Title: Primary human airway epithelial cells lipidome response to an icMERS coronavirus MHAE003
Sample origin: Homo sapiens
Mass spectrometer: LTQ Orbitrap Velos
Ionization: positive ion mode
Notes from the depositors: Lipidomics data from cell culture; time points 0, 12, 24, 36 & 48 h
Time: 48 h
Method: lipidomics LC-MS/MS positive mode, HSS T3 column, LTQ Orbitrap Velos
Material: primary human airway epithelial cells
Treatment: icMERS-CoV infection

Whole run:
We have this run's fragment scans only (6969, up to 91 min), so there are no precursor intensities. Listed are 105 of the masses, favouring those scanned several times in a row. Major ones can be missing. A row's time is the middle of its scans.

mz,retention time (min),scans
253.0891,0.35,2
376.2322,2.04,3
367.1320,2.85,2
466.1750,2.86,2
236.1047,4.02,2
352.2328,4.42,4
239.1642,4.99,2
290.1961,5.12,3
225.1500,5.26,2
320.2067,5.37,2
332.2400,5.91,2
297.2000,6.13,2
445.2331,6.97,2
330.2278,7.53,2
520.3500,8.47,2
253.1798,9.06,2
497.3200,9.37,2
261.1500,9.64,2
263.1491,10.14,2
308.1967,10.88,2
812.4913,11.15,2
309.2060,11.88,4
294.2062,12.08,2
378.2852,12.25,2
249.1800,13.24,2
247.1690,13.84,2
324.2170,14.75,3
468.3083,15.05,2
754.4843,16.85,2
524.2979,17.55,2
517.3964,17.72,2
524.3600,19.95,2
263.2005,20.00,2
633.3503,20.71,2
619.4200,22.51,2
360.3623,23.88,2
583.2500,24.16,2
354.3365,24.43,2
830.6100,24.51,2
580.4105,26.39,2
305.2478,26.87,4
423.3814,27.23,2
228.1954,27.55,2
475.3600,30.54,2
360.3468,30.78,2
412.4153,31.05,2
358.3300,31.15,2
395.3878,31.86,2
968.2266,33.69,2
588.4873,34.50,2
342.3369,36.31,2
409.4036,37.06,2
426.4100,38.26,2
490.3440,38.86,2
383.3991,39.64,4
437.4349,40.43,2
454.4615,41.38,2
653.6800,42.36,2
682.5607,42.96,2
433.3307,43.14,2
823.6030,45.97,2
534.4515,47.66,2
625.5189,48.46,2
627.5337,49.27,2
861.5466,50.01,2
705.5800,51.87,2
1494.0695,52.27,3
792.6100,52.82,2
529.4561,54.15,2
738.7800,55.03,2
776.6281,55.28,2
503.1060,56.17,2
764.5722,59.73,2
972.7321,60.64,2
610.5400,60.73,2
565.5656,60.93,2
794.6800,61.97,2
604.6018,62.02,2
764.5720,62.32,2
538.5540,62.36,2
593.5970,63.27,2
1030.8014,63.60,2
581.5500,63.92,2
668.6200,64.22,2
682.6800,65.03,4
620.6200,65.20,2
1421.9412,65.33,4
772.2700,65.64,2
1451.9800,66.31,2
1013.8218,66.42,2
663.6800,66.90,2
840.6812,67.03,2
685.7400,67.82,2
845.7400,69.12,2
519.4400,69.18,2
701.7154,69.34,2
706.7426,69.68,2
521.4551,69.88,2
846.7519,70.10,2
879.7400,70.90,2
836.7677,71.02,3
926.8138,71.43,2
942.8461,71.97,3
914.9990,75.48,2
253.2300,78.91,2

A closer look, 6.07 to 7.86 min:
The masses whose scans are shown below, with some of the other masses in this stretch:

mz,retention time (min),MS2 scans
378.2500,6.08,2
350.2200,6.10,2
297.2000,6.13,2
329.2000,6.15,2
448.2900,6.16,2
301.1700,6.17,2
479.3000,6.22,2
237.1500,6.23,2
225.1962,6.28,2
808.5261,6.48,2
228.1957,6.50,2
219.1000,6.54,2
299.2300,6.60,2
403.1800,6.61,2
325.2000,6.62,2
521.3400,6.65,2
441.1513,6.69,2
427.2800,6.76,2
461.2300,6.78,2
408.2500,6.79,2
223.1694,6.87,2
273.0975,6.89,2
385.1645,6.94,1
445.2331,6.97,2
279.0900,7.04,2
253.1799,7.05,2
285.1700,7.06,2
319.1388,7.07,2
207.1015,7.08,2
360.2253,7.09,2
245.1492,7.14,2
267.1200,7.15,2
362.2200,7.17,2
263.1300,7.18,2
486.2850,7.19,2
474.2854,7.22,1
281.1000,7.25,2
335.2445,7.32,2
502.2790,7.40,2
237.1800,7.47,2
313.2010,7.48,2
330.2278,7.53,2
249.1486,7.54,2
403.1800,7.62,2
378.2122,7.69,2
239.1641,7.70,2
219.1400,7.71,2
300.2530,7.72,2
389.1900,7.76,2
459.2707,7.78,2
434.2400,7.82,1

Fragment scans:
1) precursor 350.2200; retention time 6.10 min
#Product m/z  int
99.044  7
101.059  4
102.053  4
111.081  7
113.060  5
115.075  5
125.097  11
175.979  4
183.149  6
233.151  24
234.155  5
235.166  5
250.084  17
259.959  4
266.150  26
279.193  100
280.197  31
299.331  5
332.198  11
Fragments with one fitting formula: 125.097 C8H13O+, 111.081 C7H11O+.

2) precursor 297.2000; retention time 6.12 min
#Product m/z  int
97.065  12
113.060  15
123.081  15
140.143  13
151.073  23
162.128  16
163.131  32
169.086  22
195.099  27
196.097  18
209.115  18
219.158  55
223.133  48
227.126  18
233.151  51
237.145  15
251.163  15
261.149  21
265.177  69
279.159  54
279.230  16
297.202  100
Fragments with one fitting formula: 162.128 C11H16N+, 140.143 C9H18N+, 123.081 C8H11O+, 97.065 C6H9O+.

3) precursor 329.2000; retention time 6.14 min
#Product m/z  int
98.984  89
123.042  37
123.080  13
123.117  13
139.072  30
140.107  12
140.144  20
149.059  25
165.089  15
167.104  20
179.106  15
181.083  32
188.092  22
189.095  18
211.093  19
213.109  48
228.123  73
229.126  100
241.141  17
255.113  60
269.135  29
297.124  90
Fragments with one fitting formula: 140.144 C9H18N+, 140.107 C8H14NO+, 123.117 C9H15+.

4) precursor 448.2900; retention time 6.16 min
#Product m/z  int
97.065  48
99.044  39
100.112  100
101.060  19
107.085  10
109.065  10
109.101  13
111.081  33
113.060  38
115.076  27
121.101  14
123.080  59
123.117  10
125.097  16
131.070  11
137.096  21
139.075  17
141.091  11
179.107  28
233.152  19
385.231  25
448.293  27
Tentative composition C22H42NO8+. (p = 0.79).
Peak assignments:
- 97.065 = C6H9O+
- 99.044 = C5H7O2+
- 100.112 = C6H14N+
- 101.060 = C5H9O2+
- 107.085 = C8H11+
- 109.065 = C7H9O+
- 109.101 = C8H13+
- 111.081 = C7H11O+
- 113.060 = C6H9O2+
- 115.076 = C6H11O2+
- 121.101 = C9H13+
- 123.080 = C8H11O+
- 123.117 = C9H15+
- 125.097 = C8H13O+
- 131.070 = C6H11O3+
- 137.096 = C9H13O+
- 139.075 = C8H11O2+
- 141.091 = C8H13O2+
- 179.107 = C11H15O2+
- 233.152 = C15H21O2+
- 448.293 = precursor

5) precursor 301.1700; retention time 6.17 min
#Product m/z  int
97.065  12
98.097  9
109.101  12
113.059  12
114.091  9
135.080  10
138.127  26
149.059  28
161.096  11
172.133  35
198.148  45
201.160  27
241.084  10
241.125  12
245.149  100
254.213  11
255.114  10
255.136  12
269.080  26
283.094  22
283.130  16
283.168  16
Fragments with one fitting formula: 138.127 C9H16N+, 109.101 C8H13+, 98.097 C6H12N+.

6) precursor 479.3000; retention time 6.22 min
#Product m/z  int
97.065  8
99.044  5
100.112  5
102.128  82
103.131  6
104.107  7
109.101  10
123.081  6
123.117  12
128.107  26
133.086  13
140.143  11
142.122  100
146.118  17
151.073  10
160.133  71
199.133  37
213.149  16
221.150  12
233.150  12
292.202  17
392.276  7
Fragments with one fitting formula: 146.118 C7H16NO2+, 140.143 C9H18N+, 133.086 C6H13O3+, 123.117 C9H15+, 123.081 C8H11O+, 109.101 C8H13+, 104.107 C5H14NO+, 102.128 C6H16N+, 100.112 C6H14N+, 97.065 C6H9O+.

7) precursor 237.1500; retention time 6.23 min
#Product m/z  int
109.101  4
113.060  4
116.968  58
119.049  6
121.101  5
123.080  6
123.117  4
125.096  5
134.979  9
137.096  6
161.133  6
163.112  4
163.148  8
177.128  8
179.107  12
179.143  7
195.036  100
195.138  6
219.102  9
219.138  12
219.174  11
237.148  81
Tentative composition C14H21O3+.

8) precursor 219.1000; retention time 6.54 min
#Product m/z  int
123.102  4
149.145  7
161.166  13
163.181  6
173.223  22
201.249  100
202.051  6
Ion formula C13H15O3+; adduct and structure open. A better scan would help confirm this. Much of the strong signal is not assigned to this ion.

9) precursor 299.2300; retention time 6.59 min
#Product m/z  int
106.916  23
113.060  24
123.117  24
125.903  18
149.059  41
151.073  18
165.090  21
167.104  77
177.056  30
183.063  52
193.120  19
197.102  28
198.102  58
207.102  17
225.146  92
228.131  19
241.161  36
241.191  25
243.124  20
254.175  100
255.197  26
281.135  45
No confident match or formula.

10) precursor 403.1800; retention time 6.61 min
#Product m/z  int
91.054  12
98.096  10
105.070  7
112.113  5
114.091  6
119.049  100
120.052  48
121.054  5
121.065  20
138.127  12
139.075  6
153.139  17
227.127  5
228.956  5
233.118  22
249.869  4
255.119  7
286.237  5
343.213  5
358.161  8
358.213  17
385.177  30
Fragments with one fitting formula: 153.139 C9H17N2+, 138.127 C9H16N+, 114.091 C6H12NO+, 112.113 C7H14N+, 105.070 C8H9+, 98.096 C6H12N+, 91.054 C7H7+.

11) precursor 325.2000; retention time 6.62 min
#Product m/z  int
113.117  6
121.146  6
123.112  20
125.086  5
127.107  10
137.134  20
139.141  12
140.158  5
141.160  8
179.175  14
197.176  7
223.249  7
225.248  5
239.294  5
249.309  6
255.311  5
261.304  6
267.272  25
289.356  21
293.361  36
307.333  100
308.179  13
Ion formula C18H29O5+; adduct and structure open. A better scan would help confirm this. Much of the strong signal is not assigned to this ion.

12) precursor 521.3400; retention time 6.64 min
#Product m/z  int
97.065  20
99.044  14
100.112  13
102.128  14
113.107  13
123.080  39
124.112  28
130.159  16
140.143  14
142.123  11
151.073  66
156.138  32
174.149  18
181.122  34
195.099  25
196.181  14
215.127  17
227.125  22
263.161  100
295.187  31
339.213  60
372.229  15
Fragments with one fitting formula: 174.149 C9H20NO2+, 142.123 C8H16NO+, 140.143 C9H18N+, 130.159 C8H20N+, 124.112 C8H14N+, 113.107 C6H13N2+, 102.128 C6H16N+, 100.112 C6H14N+, 97.065 C6H9O+.

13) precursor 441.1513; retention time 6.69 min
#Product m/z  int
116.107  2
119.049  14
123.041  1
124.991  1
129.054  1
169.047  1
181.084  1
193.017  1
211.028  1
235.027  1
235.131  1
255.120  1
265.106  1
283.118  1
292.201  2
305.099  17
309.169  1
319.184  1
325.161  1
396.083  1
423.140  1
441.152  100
Ion C22H26NaO8+, likely [M+Na]+ of C22H26O8; structure open. (p = 0.90).
Ranked candidates for C22H26O8 [M+Na]+:
- Cc1ccc(C(=O)OCC(O)C(O)C(O)C(O)COC(=O)c2ccc(C)cc2)cc1 (in silico), p=0.13
- O=C(Cc1ccccc1)OCC(O)C(O)C(O)C(O)COC(=O)Cc1ccccc1, p=0.03
- other, p=0.84
Peak assignments:
- 119.049 = C8H7O+
- 123.041 = C5H8NaO2+
- 129.054 = C6H9O3+
- 169.047 = C6H10NaO4+
- 181.084 = C8H14NaO3+
- 235.131 = C12H20NaO3+
- 255.120 = C11H20NaO5+ (loss of C11H6O3)
- 283.118 = C14H19O6+ (loss of C8H7NaO2)
- 305.099 = C14H18NaO6+ (loss of C8H8O2)
- 423.140 = C22H24NaO7+ (loss of H2O)
- 441.152 = precursor

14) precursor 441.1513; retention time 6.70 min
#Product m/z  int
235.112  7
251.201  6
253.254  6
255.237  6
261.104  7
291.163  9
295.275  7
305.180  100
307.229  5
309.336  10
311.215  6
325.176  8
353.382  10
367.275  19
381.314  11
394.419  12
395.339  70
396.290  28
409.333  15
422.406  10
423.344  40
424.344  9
Tentative composition C22H26NaO8+. Much of the strong signal is not assigned to this ion.

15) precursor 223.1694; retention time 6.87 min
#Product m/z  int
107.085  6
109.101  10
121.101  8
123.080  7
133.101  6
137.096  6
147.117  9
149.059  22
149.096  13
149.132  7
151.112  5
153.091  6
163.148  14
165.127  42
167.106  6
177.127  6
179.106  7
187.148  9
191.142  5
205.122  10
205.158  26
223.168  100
Ion C14H23O2+, likely [M+H]+ of C14H22O2; structure open. (p = 0.97).
Peak assignments:
- 107.085 = C8H11+ (loss of C6H12O2)
- 109.101 = C8H13+ (loss of C6H10O2)
- 121.101 = C9H13+ (loss of C5H10O2)
- 123.080 = C8H11O+ (loss of C6H12O)
- 133.101 = C10H13+ (loss of C4H10O2)
- 137.096 = C9H13O+ (loss of C5H10O)
- 147.117 = C11H15+ (loss of C3H8O2)
- 149.096 = C10H13O+ (loss of C4H10O)
- 149.132 = C11H17+ (loss of C3H6O2)
- 151.112 = C10H15O+ (loss of C4H8O)
- 153.091 = C9H13O2+ (loss of C5H10)
- 163.148 = C12H19+ (loss of C2H4O2)
- 165.127 = C11H17O+ (loss of C3H6O)
- 167.106 = C10H15O2+ (loss of C4H8)
- 177.127 = C12H17O+ (loss of C2H6O)
- 179.106 = C11H15O2+ (loss of C3H8)
- 187.148 = C14H19+ (loss of 2 H2O)
- 191.142 = C13H19O+ (loss of CH4O)
- 205.158 = C14H21O+ (loss of H2O)
- 223.168 = precursor

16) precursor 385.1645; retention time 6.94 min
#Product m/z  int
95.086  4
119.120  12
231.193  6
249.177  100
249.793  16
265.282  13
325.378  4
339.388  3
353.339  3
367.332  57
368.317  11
Ion formula C22H25O6+; adduct and structure open. A better scan would help confirm this. Much of the strong signal is not assigned to this ion.

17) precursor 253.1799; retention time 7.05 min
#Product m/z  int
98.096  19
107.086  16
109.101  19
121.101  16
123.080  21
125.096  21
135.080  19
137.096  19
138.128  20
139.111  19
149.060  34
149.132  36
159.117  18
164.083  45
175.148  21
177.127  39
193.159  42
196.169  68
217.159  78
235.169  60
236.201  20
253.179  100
Ion C15H25O3+, likely [M+H]+ of C15H24O3; structure open. (p = 0.93).
Peak assignments:
- 107.086 = C8H11+ (loss of C7H14O3)
- 109.101 = C8H13+ (loss of C7H12O3)
- 121.101 = C9H13+ (loss of C6H12O3)
- 123.080 = C8H11O+ (loss of C7H14O2)
- 125.096 = C8H13O+ (loss of C7H12O2)
- 135.080 = C9H11O+ (loss of C6H14O2)
- 137.096 = C9H13O+ (loss of C6H12O2)
- 139.111 = C9H15O+ (loss of C6H10O2)
- 149.132 = C11H17+ (loss of C4H8O3)
- 159.117 = C12H15+
- 164.083 = C10H12O2+•
- 175.148 = C13H19+ (loss of C2H6O3)
- 177.127 = C12H17O+ (loss of C3H8O2)
- 193.159 = C13H21O+ (loss of C2H4O2)
- 217.159 = C15H21O+ (loss of 2 H2O)
- 235.169 = C15H23O2+ (loss of H2O)
- 253.179 = precursor

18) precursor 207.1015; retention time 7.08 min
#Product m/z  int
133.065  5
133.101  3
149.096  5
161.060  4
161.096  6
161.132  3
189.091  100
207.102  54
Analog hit: 1-acetyl-2,4-dimethoxybenzene | COc1ccc(C(C)=O)c(OC)c1 | [M+H]+ | delta +26.0157 | +C2H2. (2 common, 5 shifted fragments) Formula C12H14O3, [M+H]+. The link is tentative.
Peak assignments:
- 133.065 = C9H9O+ (loss of C3H6O2)
- 161.096 = C11H13O+ (loss of CH2O2)
- 189.091 = C12H13O2+ (loss of H2O)
- 207.102 = precursor

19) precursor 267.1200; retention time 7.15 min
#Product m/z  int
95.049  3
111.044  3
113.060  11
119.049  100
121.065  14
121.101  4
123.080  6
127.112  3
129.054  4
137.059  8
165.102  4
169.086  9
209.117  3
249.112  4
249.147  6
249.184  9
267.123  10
Tentative composition C12H20NaO5+. This spectrum alone may not be enough to confirm it. (p = 0.52).
Peak assignments:
- 113.060 = C6H9O2+ (loss of C6H11NaO3)
- 119.049 = C8H7O+
- 121.065 = C8H9O+
- 123.080 = C8H11O+ (loss of C4H9NaO4)
- 129.054 = C6H9O3+ (loss of C6H11NaO2)
- 137.059 = C8H9O2+
- 169.086 = C9H13O3+ (loss of C3H7NaO2)
- 267.123 = precursor

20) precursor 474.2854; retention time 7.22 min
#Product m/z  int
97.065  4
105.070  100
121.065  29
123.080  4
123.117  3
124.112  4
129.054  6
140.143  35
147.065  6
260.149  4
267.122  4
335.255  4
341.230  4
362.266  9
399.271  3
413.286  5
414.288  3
Fragments with one fitting formula: 140.143 C9H18N+, 105.070 C8H9+.

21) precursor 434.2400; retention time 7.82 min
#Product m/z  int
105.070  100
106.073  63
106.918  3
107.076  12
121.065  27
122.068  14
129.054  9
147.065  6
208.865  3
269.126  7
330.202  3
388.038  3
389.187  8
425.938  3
Fragments with one fitting formula: 121.065 C8H9O+, 105.070 C8H9+. Candidate ion formulas, none certain: C19H37N3O6P+, score 0.14.

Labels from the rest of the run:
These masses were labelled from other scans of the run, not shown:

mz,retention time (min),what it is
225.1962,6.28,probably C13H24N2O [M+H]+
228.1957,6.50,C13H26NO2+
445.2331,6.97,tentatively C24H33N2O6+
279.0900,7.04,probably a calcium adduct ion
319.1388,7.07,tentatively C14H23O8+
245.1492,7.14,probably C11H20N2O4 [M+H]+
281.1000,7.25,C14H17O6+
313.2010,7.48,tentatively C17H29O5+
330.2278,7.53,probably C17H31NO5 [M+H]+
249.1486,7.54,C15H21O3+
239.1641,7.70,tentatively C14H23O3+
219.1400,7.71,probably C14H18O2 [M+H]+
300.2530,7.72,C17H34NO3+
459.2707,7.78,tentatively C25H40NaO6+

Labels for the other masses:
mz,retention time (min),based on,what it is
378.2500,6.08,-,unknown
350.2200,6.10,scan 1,unknown
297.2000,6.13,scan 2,unknown
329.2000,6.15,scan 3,unknown
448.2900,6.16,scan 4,tentatively C22H42NO8+
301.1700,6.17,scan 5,unknown
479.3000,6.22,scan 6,unknown
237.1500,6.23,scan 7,tentatively C14H21O3+
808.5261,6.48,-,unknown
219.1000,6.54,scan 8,probably C13H15O3+ (the spectrum may be mixed)
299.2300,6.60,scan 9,unknown
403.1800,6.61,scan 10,unknown
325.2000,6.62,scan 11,probably C18H29O5+ (the spectrum may be mixed)
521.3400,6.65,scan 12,unknown
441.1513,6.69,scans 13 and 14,probably C22H26O8 [M+Na]+
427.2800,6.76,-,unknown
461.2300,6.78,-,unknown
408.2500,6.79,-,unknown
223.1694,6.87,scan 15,probably C14H22O2 [M+H]+
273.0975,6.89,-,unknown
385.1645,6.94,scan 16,probably C22H25O6+ (the spectrum may be mixed)
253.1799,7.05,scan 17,probably C15H24O3 [M+H]+
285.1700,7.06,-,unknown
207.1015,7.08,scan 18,probably C12H14O3 [M+H]+
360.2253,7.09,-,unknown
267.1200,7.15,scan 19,tentatively C12H20NaO5+
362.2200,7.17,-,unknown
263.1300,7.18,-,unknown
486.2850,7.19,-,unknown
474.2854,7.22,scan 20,unknown
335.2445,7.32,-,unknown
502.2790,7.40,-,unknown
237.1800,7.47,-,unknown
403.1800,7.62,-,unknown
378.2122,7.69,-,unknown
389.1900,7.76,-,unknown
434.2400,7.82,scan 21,unknown